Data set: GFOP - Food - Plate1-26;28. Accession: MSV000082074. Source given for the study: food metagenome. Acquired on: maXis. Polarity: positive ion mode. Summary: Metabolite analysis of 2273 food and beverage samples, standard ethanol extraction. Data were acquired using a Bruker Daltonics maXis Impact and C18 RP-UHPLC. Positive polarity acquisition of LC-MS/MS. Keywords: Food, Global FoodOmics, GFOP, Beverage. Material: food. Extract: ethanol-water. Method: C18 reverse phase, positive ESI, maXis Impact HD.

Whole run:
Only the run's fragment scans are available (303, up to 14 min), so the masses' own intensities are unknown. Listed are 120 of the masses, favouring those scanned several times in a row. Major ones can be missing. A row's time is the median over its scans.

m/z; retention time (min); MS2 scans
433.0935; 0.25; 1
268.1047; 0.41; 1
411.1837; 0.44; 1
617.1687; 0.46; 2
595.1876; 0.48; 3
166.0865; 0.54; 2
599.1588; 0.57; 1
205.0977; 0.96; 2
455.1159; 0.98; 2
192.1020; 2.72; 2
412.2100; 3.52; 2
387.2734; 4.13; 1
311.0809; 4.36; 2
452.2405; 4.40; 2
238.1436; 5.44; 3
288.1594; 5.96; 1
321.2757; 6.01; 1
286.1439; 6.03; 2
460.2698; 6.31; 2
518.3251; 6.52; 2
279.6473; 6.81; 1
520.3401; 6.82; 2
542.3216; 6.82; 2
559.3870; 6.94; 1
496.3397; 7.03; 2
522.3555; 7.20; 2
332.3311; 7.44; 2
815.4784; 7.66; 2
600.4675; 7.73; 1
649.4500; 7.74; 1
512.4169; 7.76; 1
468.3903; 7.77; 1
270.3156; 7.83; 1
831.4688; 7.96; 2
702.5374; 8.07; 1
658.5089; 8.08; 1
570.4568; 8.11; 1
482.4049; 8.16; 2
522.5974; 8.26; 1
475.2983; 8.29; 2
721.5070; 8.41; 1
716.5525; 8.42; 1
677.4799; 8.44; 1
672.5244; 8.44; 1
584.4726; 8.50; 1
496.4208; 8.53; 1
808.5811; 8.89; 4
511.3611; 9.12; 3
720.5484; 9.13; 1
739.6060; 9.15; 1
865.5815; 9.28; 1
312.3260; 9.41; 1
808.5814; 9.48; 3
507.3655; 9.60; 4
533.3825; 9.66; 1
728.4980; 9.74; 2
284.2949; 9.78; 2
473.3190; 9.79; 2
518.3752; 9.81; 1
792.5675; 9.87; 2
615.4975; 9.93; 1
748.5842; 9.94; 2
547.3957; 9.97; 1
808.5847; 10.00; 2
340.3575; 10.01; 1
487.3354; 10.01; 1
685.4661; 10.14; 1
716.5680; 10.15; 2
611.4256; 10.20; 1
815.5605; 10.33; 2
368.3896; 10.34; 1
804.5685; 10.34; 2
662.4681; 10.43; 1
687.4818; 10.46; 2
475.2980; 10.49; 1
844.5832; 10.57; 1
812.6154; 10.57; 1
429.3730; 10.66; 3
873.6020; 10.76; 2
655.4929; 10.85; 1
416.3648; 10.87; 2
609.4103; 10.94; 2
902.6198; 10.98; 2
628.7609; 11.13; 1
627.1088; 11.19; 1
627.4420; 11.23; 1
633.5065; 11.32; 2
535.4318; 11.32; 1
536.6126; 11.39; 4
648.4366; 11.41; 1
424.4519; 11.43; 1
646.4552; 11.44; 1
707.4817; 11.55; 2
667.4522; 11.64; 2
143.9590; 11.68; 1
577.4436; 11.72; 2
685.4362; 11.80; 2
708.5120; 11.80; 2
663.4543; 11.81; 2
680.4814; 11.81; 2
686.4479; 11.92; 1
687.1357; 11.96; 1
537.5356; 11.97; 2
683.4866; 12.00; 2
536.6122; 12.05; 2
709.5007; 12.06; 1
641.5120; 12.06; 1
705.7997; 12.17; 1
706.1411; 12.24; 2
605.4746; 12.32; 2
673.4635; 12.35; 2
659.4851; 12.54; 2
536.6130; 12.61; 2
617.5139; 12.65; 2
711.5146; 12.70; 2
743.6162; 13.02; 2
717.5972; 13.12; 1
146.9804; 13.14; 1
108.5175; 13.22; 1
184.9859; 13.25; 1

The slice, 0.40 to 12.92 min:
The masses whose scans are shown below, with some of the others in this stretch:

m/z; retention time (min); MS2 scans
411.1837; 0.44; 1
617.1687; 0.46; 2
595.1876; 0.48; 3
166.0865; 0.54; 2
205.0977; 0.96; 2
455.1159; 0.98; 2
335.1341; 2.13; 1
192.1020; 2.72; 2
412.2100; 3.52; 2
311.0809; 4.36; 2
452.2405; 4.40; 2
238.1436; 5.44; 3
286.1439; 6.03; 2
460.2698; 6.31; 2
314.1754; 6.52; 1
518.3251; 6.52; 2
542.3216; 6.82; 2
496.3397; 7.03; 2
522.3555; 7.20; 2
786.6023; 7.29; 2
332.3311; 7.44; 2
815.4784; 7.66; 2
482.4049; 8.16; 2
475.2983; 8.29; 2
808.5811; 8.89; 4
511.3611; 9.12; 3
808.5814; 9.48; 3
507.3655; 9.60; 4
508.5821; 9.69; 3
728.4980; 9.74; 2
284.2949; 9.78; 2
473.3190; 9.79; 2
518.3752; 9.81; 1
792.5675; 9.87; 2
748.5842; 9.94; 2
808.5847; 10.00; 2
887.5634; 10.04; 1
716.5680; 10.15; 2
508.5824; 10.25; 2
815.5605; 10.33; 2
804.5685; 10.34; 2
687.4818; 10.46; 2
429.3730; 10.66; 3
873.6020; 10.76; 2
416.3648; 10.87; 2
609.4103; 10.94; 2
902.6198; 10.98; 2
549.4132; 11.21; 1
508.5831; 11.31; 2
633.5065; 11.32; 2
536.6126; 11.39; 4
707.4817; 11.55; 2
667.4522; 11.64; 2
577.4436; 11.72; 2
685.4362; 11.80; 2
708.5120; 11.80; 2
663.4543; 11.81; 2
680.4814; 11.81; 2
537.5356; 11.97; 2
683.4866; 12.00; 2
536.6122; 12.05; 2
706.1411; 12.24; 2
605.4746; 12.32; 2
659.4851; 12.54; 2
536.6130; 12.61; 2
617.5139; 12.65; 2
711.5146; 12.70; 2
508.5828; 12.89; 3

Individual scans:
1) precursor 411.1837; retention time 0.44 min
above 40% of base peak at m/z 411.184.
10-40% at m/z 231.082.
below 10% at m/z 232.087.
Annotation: Tentative composition C16H28N4NaO7+. Another ion of the same compound would help confirm this.

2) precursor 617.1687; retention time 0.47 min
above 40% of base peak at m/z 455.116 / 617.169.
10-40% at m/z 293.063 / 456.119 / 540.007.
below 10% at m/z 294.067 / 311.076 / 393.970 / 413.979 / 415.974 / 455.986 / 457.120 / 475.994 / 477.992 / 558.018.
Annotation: Tentative composition C24H34NaO17+. (p = 0.61).
Annotated peaks: m/z 617.169 C24H34NaO17+ (precursor); m/z 455.116 C18H24NaO12+ (loss of C6H10O5); m/z 293.063 C12H14NaO7+

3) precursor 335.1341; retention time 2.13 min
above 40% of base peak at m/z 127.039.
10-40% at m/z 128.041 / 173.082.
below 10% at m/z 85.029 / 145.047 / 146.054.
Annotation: Losses from the precursor: C6H10O5 to 173.082. Fragments with one fitting formula: 127.039 C6H7O3+.

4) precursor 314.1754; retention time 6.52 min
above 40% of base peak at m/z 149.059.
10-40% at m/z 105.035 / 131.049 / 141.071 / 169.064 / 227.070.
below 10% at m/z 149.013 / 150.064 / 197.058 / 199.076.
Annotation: The ion is C19H24NO3+. (p = 0.98). Likely class: Benzodioxoles. A better scan would help confirm this.
Annotated peaks: m/z 227.070 C14H11O3+ (loss of C5H13N); m/z 199.076 C13H11O2+ (loss of C6H13NO); m/z 169.064 C12H9O+ (loss of C7H15NO2); m/z 149.059 C9H9O2+ (loss of C10H15NO); m/z 141.071 C11H9+ (loss of C8H15NO3); m/z 131.049 C9H7O+ (loss of C10H17NO2); m/z 105.035 C7H5O+

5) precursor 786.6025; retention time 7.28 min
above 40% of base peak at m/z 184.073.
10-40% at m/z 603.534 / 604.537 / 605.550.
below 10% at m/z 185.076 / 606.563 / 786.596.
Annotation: [M+H]+ of PC 36:2, C44H84NO8P (rule-based lipid annotation).
Annotated peaks: m/z 786.596 C44H85NO8P+ (precursor); m/z 606.563 C42H72NO+; m/z 605.550 C39H73O4+ (loss of C5H12NO4P); m/z 603.534 C39H71O4+ (loss of C5H14NO4P); m/z 184.073 C5H15NO4P+

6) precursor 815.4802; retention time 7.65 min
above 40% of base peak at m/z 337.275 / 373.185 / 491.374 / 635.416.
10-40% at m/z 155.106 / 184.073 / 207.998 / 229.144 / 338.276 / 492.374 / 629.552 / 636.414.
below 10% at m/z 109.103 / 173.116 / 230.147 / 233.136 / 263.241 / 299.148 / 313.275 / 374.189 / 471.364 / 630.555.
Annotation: Losses from the precursor: C6H12O6 to 635.416, C12H20O10 to 491.374.

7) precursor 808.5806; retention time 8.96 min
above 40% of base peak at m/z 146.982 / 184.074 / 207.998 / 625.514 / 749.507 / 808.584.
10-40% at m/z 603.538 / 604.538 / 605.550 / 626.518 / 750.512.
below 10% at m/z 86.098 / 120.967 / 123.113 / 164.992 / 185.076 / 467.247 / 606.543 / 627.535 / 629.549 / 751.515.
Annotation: Tentative composition C46H81NO8P+. The selected precursor is its M+2 isotope peak. (p = 0.61)

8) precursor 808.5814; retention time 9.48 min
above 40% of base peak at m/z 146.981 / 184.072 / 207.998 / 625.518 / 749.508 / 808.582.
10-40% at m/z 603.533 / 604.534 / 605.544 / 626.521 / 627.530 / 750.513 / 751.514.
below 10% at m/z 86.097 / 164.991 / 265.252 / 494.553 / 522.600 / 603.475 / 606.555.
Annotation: Tentative composition C44H84NNaO8P+. (p = 0.86). Likely class: Glycerophospholipids. Another ion of the same compound would help confirm this.
Annotated peaks: m/z 808.582 C44H84NNaO8P+ (precursor); m/z 749.508 C41H75NaO8P+ (loss of C3H9N); m/z 603.533 C37H72NaO4+; m/z 265.252 C18H33O+; m/z 207.998 C3H8NNaO6P+; m/z 146.981 C2H5NaO4P+; m/z 86.097 C5H12N+

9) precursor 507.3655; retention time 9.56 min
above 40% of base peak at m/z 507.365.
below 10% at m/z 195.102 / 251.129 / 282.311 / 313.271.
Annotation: Tentative composition C28H52NaO6+.
Annotated peaks: m/z 507.365 C28H52NaO6+ (precursor); m/z 251.129 C14H19O4+; m/z 195.102 C11H15O3+

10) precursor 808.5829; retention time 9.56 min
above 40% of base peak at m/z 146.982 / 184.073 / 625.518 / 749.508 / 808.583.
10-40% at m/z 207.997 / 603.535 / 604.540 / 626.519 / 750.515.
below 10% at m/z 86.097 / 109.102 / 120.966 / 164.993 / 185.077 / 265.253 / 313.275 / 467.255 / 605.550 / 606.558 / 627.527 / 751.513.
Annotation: The ion is C44H84NNaO8P+. (p = 0.95). Likely class: Glycerophospholipids.
Annotated peaks: m/z 808.583 C44H84NNaO8P+ (precursor); m/z 313.275 C19H37O3+; m/z 164.993 C2H7NaO5P+; m/z 146.982 C2H5NaO4P+; m/z 86.097 C5H12N+

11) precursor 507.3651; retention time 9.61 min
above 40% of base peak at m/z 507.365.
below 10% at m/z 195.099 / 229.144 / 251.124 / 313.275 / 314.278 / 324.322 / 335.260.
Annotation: Tentative composition C28H52NaO6+.
Annotated peaks: m/z 507.365 C28H52NaO6+ (precursor); m/z 313.275 C19H37O3+ (loss of C9H15NaO3); m/z 229.144 C12H21O4+; m/z 195.099 C9H16NaO3+

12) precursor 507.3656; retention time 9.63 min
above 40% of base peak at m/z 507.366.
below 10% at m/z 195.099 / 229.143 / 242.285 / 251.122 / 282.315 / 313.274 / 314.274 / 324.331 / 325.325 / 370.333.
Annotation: The ion is C28H52NaO6+. A better scan would help confirm this.

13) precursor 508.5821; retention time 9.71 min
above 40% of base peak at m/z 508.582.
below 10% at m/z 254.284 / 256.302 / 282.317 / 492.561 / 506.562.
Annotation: Tentative composition C35H74N+. (p = 0.90).
Annotated peaks: m/z 508.582 C35H74N+ (precursor); m/z 282.317 C19H40N+; m/z 254.284 C17H36N+
Ranked candidates: N-hexadecyl-N-methyloctadecan-1-amine, CCCCCCCCCCCCCCCCCCN(C)CCCCCCCCCCCCCCCC as [M+H]+ 0.06; heptadecyl-hexadecyl-dimethylazanium, CCCCCCCCCCCCCCCCC[N+](C)(C)CCCCCCCCCCCCCCCC as [M]+ 0.04; dimethyl-octadecyl-pentadecylazanium, CCCCCCCCCCCCCCCCCC[N+](C)(C)CCCCCCCCCCCCCCC as [M]+ 0.03; something else 0.87

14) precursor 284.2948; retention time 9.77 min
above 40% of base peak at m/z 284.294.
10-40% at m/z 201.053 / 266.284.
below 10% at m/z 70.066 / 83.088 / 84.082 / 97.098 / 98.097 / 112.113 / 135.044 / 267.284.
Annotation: Ion C18H38NO+, likely [M+H]+ of C18H37NO; structure open.

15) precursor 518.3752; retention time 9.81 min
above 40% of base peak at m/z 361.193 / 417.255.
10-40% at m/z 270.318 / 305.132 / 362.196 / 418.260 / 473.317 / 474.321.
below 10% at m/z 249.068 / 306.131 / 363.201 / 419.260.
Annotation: Losses from the precursor: C2H7N to 473.317. Candidate ion formulas, none certain: C31H53NO3P+ 0.09.

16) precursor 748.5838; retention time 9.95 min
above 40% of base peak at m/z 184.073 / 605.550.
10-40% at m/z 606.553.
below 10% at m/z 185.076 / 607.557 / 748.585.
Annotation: PC 33:0, C41H82NO8P, [M+H]+; phosphatidylcholine by its class-specific fragments.
Annotated peaks: m/z 748.585 C41H83NO8P+ (precursor); m/z 605.550 C39H73O4+; m/z 184.073 C5H15NO4P+

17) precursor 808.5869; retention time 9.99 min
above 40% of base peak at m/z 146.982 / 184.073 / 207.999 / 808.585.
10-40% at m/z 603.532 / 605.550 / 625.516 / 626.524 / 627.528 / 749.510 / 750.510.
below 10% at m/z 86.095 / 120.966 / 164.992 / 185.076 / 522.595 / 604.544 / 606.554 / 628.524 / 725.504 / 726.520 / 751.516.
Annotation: Tentative composition C44H84NNaO8P+. (p = 0.66).
Annotated peaks: m/z 808.585 C44H84NNaO8P+ (precursor); m/z 749.510 C41H75NaO8P+ (loss of C3H9N); m/z 626.524 C35H74NNaO4P+ (loss of C9H10O4); m/z 603.532 C37H72NaO4+; m/z 207.999 C3H8NNaO6P+; m/z 164.992 C2H7NaO5P+; m/z 146.982 C2H5NaO4P+

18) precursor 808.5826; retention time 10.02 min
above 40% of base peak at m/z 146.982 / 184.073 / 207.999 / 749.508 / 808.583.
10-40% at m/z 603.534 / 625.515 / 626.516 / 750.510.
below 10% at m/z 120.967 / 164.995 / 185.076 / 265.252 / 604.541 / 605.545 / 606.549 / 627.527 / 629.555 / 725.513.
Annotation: Tentative composition C44H84NNaO8P+. (p = 0.66).
Annotated peaks: m/z 808.583 C44H84NNaO8P+ (precursor); m/z 749.508 C41H75NaO8P+ (loss of C3H9N); m/z 207.999 C3H8NNaO6P+; m/z 146.982 C2H5NaO4P+

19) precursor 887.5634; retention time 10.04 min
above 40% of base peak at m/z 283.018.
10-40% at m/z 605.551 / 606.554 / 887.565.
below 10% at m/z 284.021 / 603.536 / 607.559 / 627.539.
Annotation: The ion is C45H85NaO13P+.

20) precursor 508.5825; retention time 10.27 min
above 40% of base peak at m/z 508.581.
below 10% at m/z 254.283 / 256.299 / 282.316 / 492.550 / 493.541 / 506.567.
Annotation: Tentative composition C35H74N+. A better scan would help confirm this.

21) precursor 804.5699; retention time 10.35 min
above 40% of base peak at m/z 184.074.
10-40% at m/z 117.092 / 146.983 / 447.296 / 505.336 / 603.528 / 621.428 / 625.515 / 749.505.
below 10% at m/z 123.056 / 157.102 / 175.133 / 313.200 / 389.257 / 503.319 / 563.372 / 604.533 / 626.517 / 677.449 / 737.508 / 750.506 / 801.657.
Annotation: Fragments with one fitting formula: 157.102 C12H13+, 123.056 C6H7N2O+, 117.092 C6H13O2+.

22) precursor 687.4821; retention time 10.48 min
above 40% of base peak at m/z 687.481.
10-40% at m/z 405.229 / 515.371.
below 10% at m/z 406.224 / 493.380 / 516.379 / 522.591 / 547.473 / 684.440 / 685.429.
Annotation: Tentative composition C39H68NaO8+.
Annotated peaks: m/z 687.481 C39H68NaO8+ (precursor); m/z 516.379 C30H53NaO5+•; m/z 515.371 C30H52NaO5+ (loss of C9H16O3); m/z 405.229 C23H33O6+

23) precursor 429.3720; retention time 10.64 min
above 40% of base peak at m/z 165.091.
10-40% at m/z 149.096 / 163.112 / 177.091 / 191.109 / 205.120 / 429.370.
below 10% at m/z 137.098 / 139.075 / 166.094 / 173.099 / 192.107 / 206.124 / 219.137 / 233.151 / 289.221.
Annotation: The ion is C29H49O2+. (p = 0.94). Likely class: Prenol lipids. A better scan would help confirm this.
Annotated peaks: m/z 429.370 C29H49O2+ (precursor); m/z 177.091 C11H13O2+; m/z 165.091 C10H13O2+; m/z 163.112 C11H15O+; m/z 149.096 C10H13O+; m/z 139.075 C8H11O2+

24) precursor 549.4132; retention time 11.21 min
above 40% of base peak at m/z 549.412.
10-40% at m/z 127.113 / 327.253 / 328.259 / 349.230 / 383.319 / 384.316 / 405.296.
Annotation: The ion is C31H58NaO6+. Another ion of the same compound would help confirm this.

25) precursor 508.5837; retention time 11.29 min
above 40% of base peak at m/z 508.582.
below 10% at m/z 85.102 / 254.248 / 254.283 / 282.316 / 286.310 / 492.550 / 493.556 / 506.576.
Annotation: The ion is C35H74N+. A better scan would help confirm this.

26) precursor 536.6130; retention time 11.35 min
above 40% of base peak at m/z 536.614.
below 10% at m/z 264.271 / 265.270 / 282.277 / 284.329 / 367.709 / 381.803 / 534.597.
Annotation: The ion is C37H78N+.

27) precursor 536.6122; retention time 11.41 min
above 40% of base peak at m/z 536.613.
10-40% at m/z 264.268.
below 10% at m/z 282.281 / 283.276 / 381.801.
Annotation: The ion is C37H78N+. A better scan would help confirm this.

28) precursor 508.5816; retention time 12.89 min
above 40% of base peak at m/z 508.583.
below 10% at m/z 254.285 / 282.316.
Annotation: Tentative composition C35H74N+. (p = 0.53).
Annotated peaks: m/z 508.583 C35H74N+ (precursor); m/z 282.316 C19H40N+; m/z 254.285 C17H36N+
Ranked candidates for C35H74N [M]+: hexadecyl-dioctyl-propylazanium, CCCCCCCCCCCCCCCC[N+](CCC)(CCCCCCCC)CCCCCCCC 0.07; trioctyl(undecyl)azanium, CCCCCCCCCCC[N+](CCCCCCCC)(CCCCCCCC)CCCCCCCC 0.05; something else 0.88

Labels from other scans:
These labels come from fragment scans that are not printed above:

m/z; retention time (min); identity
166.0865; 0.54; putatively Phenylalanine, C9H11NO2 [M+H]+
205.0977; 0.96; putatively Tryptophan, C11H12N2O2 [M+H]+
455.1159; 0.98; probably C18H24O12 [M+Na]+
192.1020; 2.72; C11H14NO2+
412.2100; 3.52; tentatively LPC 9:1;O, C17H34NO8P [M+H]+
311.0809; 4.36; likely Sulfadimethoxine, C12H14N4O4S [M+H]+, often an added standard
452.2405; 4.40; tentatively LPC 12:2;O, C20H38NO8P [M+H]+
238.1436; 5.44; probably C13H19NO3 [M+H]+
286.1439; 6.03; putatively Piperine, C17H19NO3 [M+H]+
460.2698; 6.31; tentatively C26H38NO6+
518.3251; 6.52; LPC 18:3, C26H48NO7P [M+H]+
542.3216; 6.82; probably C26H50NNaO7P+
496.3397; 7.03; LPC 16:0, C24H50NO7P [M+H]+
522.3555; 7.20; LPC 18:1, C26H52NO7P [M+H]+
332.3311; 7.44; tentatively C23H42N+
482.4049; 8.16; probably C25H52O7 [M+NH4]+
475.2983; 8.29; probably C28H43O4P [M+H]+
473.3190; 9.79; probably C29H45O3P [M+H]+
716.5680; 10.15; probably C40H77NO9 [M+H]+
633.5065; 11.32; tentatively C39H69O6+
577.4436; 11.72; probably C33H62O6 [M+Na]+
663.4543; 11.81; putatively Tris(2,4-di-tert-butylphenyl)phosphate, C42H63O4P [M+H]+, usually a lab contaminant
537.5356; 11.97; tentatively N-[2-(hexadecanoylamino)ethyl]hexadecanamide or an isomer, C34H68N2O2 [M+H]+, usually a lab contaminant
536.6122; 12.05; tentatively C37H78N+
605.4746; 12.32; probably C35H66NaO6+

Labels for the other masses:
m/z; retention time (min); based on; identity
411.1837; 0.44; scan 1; tentatively C16H28N4NaO7+
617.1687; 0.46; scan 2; tentatively C24H34NaO17+
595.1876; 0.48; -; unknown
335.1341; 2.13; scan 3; unknown
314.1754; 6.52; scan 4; probably C19H24NO3+
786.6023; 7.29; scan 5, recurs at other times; PC 36:2, C44H84NO8P [M+H]+ (perhaps background, or a peak's tail)
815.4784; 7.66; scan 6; unknown
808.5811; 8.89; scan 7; perhaps an isotope peak of C46H81NO8P+
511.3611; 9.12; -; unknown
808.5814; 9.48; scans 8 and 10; tentatively C44H84NNaO8P+
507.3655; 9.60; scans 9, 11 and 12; tentatively C28H52NaO6+
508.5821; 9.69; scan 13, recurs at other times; tentatively C35H74N+ (perhaps background, or a peak's tail)
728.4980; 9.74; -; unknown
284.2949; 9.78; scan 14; probably C18H37NO [M+H]+
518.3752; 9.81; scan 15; unknown
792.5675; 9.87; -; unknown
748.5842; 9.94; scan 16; PC 33:0, C41H82NO8P [M+H]+
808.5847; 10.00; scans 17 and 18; tentatively C44H84NNaO8P+
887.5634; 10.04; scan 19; probably C45H85NaO13P+
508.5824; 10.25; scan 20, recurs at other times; tentatively C35H74N+ (perhaps background, or a peak's tail)
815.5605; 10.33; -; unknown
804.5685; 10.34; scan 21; unknown
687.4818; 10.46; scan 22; tentatively C39H68NaO8+
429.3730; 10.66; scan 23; probably C29H49O2+
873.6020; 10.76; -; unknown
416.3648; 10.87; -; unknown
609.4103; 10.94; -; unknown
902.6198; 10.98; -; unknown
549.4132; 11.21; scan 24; probably C31H58NaO6+
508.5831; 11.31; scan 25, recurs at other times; probably C35H74N+ (perhaps background, or a peak's tail)
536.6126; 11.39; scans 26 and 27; probably C37H78N+
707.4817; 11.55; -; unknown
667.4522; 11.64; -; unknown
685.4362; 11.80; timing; probably [M+Na]+ of the molecule that gives 663.4543 (putatively Tris(2,4-di-tert-butylphenyl)phosphate), usually a lab contaminant
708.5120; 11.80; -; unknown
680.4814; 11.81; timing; probably [M+NH4]+ of the molecule that gives 663.4543 (putatively Tris(2,4-di-tert-butylphenyl)phosphate), usually a lab contaminant
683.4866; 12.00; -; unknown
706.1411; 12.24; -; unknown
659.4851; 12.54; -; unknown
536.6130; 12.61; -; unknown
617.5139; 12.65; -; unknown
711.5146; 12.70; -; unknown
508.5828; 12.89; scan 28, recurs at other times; tentatively C35H74N+ (perhaps background, or a peak's tail)

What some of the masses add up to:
- At 11.81 min, 3 masses probably come from one molecule, putatively Tris(2,4-di-tert-butylphenyl)phosphate (C42H63O4P), usually a lab contaminant: 663.4543 [M+H]+, 685.4362 [M+Na]+ and 680.4814 [M+NH4]+.